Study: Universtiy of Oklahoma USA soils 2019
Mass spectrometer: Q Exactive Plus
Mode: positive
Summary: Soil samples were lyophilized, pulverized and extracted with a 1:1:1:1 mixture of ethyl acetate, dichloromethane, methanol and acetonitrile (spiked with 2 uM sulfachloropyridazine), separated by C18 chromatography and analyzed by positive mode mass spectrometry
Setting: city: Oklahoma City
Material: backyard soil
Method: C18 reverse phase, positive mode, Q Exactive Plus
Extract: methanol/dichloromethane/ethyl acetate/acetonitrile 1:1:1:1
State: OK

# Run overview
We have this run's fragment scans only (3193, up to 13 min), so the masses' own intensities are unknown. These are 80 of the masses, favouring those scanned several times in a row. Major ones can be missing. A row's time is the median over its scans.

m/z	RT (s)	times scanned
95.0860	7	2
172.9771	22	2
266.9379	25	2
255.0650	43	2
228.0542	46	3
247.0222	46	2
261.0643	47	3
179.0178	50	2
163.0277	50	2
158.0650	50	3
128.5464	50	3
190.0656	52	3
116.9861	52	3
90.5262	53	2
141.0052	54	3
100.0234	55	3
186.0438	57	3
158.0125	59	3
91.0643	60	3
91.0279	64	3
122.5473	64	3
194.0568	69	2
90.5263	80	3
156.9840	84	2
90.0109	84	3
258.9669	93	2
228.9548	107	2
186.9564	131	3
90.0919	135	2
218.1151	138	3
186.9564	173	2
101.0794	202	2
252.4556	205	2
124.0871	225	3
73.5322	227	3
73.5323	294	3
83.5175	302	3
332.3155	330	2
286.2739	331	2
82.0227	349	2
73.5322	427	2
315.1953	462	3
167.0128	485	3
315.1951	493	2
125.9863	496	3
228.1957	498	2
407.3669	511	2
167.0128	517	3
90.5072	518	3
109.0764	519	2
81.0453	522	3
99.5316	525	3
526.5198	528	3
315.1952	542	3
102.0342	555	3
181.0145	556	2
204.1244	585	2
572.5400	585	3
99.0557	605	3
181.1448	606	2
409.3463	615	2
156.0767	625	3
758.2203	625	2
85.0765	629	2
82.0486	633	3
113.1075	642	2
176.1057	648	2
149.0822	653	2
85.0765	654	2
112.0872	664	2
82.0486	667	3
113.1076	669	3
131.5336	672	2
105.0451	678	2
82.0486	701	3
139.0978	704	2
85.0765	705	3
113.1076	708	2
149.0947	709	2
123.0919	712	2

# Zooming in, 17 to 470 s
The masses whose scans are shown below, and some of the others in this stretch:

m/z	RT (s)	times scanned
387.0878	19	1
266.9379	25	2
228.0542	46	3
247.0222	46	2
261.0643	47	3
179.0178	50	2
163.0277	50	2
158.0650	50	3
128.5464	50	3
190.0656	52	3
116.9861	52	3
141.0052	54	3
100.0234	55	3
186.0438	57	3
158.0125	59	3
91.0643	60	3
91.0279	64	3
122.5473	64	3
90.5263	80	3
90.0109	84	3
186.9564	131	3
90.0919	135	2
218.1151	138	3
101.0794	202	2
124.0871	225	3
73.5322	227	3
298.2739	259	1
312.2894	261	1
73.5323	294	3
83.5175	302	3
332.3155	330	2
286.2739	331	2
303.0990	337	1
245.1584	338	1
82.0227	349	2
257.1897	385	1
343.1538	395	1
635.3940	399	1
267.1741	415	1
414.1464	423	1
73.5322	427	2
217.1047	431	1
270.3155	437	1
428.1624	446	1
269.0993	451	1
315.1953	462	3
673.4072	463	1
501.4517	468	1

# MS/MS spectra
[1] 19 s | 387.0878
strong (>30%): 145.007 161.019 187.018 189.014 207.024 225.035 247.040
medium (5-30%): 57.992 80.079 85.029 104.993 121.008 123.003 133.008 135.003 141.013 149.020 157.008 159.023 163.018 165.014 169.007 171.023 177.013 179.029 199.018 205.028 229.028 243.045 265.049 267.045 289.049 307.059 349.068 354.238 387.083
Neutral losses: C6H10O5 to 225.035, C6H12O6 to 207.024. By mass alone: 85.029 C4H5O2+. No formula scored well. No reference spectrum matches.

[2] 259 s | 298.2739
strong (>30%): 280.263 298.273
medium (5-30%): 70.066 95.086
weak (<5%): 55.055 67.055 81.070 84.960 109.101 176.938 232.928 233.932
The ion is C18H36NO2+.
Possible structures for C18H35NO2 [M+H]+ (probability): Cassine, CC(=O)CCCCCCCCCCC1CCC(O)C(C)N1, p=0.32; Lepadin D, CCCC(O)CCCCC1CCCC2NC(C)C(O)CC12, p=0.05; other, p=0.63
Annotated peaks: m/z 67.055 C5H7+; m/z 70.066 C4H8N+; m/z 81.070 C6H9+; m/z 95.086 C7H11+; m/z 109.101 C8H13+; m/z 280.263 C18H34NO+; m/z 298.273 precursor

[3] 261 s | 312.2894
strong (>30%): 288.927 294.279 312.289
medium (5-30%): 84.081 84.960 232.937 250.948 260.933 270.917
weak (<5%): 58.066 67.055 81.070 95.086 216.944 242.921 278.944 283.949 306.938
Tentative composition C19H38NO2+.

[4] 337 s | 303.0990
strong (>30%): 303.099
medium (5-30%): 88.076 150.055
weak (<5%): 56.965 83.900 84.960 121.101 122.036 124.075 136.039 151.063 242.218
By mass alone: 121.101 C9H13+, 88.076 C4H10NO+. No formula scored well. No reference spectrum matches.

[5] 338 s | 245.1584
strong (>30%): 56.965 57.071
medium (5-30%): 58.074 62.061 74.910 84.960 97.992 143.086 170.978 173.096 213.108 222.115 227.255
By mass alone: 62.061 C2H8NO+, 57.071 C4H9+. No formula scored well. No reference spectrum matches.

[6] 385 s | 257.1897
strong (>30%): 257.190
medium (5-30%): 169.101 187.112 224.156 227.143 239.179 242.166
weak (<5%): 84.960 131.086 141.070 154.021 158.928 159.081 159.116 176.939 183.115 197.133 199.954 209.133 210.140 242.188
The ion is C18H25O+.
Annotated peaks: m/z 131.086 C10H11+; m/z 141.070 C11H9+; m/z 159.081 C11H11O+; m/z 159.116 C12H15+; m/z 169.101 C13H13+; m/z 187.112 C13H15O+; m/z 197.133 C15H17+; m/z 209.133 C16H17+; m/z 224.156 C17H20+•; m/z 227.143 C16H19O+; m/z 239.179 C18H23+; m/z 242.166 C17H22O+•; m/z 257.190 precursor

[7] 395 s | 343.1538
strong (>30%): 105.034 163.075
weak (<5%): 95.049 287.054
The ion is C20H23O5+. Class: Benzene and substituted derivatives.
Annotated peaks: m/z 105.034 C7H5O+; m/z 163.075 C10H11O2+

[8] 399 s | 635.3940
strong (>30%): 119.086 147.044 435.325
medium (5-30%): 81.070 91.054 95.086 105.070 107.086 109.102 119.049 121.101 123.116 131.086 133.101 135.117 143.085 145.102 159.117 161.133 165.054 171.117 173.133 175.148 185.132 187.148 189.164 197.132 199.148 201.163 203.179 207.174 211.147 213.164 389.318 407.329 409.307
Likely formula C39H54O7 ([M+H]+, ion C39H55O7+).
Annotated peaks: m/z 81.070 C6H9+; m/z 91.054 C7H7+; m/z 95.086 C7H11+; m/z 105.070 C8H9+; m/z 107.086 C8H11+; m/z 109.102 C8H13+; m/z 119.049 C8H7O+; m/z 119.086 C9H11+; m/z 121.101 C9H13+; m/z 123.116 C9H15+; m/z 131.086 C10H11+; m/z 133.101 C10H13+; m/z 135.117 C10H15+; m/z 143.085 C11H11+; m/z 145.102 C11H13+; m/z 147.044 C9H7O2+; m/z 159.117 C12H15+; m/z 161.133 C12H17+; m/z 165.054 C9H9O3+; m/z 171.117 C13H15+; m/z 173.133 C13H17+; m/z 175.148 C13H19+; m/z 187.148 C14H19+; m/z 189.164 C14H21+; m/z 197.132 C15H17+; m/z 199.148 C15H19+; m/z 203.179 C15H23+; m/z 207.174 C14H23O+; m/z 211.147 C16H19+; m/z 213.164 C16H21+; m/z 435.325 C30H43O2+

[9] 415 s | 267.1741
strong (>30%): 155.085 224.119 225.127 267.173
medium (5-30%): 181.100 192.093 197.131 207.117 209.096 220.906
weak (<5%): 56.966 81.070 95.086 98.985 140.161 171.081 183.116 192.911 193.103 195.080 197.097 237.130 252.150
The ion is C19H23O+.
Annotated peaks: m/z 95.086 C7H11+; m/z 155.085 C12H11+; m/z 181.100 C14H13+; m/z 192.093 C15H12+•; m/z 195.080 C14H11O+; m/z 197.097 C14H13O+; m/z 207.117 C16H15+; m/z 209.096 C15H13O+; m/z 224.119 C16H16O+•; m/z 225.127 C16H17O+; m/z 267.173 precursor

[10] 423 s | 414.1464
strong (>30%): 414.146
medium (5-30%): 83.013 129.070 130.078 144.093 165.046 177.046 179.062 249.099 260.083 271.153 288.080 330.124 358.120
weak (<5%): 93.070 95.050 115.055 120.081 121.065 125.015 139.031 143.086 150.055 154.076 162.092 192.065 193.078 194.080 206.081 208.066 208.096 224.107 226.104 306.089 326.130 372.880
Tentative composition C23H25ClNO4+.
Annotated peaks: m/z 83.013 C4H3O2+; m/z 93.070 C7H9+; m/z 95.050 C6H7O+; m/z 115.055 C9H7+; m/z 120.081 C8H10N+; m/z 121.065 C8H9O+; m/z 125.015 C7H6Cl+; m/z 129.070 C10H9+; m/z 130.078 C10H10+•; m/z 139.031 C8H8Cl+; m/z 143.086 C11H11+; m/z 144.093 C11H12+•; m/z 150.055 C8H8NO2+; m/z 162.092 C10H12NO+; m/z 165.046 C10H10Cl+; m/z 177.046 C11H10Cl+; m/z 179.062 C11H12Cl+; m/z 192.065 C10H10NO3+; m/z 193.078 C12H14Cl+; m/z 206.081 C11H12NO3+; m/z 224.107 C15H14NO+; m/z 249.099 C13H15NO4+•; m/z 260.083 C18H12O2+•; m/z 288.080 C16H15ClNO2+; m/z 306.089 C16H17ClNO3+; m/z 358.120 C20H21ClNO3+; m/z 414.146 precursor

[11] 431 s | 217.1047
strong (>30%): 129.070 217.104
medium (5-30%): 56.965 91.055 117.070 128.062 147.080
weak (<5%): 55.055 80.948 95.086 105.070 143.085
Precursor ion composition C14H17S+; no structure assigned.
Annotated peaks: m/z 55.055 C4H7+; m/z 91.055 C7H7+; m/z 95.086 C7H11+; m/z 105.070 C8H9+; m/z 117.070 C9H9+; m/z 128.062 C10H8+•; m/z 129.070 C10H9+; m/z 143.085 C11H11+; m/z 217.104 precursor

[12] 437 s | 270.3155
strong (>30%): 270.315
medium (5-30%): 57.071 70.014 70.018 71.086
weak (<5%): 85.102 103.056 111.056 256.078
The ion is C18H40N+. Class: Organonitrogen compounds.
Annotated peaks: m/z 57.071 C4H9+; m/z 71.086 C5H11+; m/z 85.102 C6H13+; m/z 270.315 precursor

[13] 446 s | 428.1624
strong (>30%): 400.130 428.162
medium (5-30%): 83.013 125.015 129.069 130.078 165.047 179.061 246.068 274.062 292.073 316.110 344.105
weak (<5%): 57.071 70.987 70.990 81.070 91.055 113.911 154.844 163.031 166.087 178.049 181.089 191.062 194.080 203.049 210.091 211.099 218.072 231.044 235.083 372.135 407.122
By mass alone: 129.069 C10H9+, 83.013 C4H3O2+. No formula scored well. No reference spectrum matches.

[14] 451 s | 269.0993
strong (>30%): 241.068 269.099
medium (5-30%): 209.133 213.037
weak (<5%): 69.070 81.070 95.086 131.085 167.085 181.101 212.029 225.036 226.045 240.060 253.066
C17H16OS, [M+H]+: 2,4-Diethyl-thioxanthen-9-one or an isomer (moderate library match). c1c(CC)cc2c(=O)c3ccccc3sc2c1CC.
Annotated peaks: m/z 213.037 C13H9OS+; m/z 240.060 C15H12OS+•; m/z 241.068 C15H13OS+; m/z 269.099 precursor

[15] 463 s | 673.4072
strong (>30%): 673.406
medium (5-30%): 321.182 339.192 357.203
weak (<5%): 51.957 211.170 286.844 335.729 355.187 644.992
Likely formula C40H58O7 ([M+Na]+, ion C40H58NaO7+).
Possible structures for C40H58O7 [M+Na]+ (probability): CC1=CC2OC(OOC3OC4C=C(C)CCC=C(C)CCC5OC5(C)CC(O)C4=C3C)C(C)=C2CCC2(C)OC2CCC(C)=CCC1 (in silico), p=0.04; CC1=CC2OC(OOC3OC4C=C(CO)CCC=C(C)CCC5OC5(C)CCC4=C3C)C(C)=C2CCC2(C)OC2CCC(C)=CCC1 (in silico), p=0.03; CC1=CC2OC(OOC3OC4C=C(C)CC(O)C=C(C)CCC5OC5(C)CCC4=C3C)C(C)=C2CCC2(C)OC2CCC(C)=CCC1 (in silico), p=0.03; other, p=0.90
Annotated peaks: m/z 211.170 C13H23O2+; m/z 321.182 C20H26NaO2+; m/z 339.192 C20H28NaO3+; m/z 355.187 C20H28NaO4+; m/z 357.203 C20H30NaO4+; m/z 673.406 precursor

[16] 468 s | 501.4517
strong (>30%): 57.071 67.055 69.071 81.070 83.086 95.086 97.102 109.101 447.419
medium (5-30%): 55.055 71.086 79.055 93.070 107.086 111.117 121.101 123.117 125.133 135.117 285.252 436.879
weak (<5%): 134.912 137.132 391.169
Likely formula C30H60O5 ([M+H]+, ion C30H61O5+).
Possible structures for C30H60O5 [M+H]+ (probability): 15,28,30-trihydroxytriacontanoic acid, O=C(O)CCCCCCCCCCCCCC(O)CCCCCCCCCCCCC(O)CCO, p=0.06; 2-[2,2,3,3-tetrakis(2-hydroxyethyl)cycloicosyl]ethanol, OCCC1CCCCCCCCCCCCCCCCCC(CCO)(CCO)C1(CCO)CCO, p=0.04; other, p=0.90
Annotated peaks: m/z 55.055 C4H7+; m/z 57.071 C4H9+; m/z 67.055 C5H7+; m/z 69.071 C5H9+; m/z 71.086 C5H11+; m/z 79.055 C6H7+; m/z 81.070 C6H9+; m/z 83.086 C6H11+; m/z 93.070 C7H9+; m/z 95.086 C7H11+; m/z 97.102 C7H13+; m/z 107.086 C8H11+; m/z 109.101 C8H13+; m/z 111.117 C8H15+; m/z 121.101 C9H13+; m/z 123.117 C9H15+; m/z 125.133 C9H17+; m/z 135.117 C10H15+; m/z 137.132 C10H17+; m/z 447.419 C30H55O2+

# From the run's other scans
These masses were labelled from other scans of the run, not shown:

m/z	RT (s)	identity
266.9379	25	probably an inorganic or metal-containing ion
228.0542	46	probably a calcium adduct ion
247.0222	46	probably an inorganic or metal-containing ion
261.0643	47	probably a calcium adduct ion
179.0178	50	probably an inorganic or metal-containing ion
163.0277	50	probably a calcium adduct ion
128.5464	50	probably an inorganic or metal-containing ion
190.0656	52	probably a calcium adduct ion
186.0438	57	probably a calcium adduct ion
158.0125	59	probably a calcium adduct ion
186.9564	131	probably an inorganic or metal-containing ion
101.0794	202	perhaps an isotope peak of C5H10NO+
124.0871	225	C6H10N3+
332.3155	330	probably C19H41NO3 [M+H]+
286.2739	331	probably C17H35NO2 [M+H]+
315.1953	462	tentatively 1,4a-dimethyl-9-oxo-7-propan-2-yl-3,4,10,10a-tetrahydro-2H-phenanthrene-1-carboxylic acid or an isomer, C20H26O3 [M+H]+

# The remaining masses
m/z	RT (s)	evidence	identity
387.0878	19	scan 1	no label
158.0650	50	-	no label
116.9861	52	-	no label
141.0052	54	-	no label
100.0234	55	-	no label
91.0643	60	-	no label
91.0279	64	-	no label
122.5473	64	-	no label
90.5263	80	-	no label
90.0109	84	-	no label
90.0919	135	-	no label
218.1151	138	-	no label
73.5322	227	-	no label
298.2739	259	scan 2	C18H36NO2+
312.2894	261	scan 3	tentatively C19H38NO2+
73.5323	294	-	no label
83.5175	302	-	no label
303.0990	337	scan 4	no label
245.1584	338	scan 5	no label
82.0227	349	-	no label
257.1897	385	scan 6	C18H25O+
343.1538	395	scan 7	C20H23O5+
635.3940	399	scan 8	probably C39H54O7 [M+H]+
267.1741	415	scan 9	C19H23O+
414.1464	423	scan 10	tentatively C23H25ClNO4+
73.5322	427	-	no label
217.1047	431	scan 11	C14H17S+
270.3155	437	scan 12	C18H40N+
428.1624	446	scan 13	no label
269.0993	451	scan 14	tentatively 2,4-Diethyl-thioxanthen-9-one or an isomer, C17H16OS [M+H]+, usually a lab contaminant
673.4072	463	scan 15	probably C40H58O7 [M+Na]+
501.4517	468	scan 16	probably C30H60O5 [M+H]+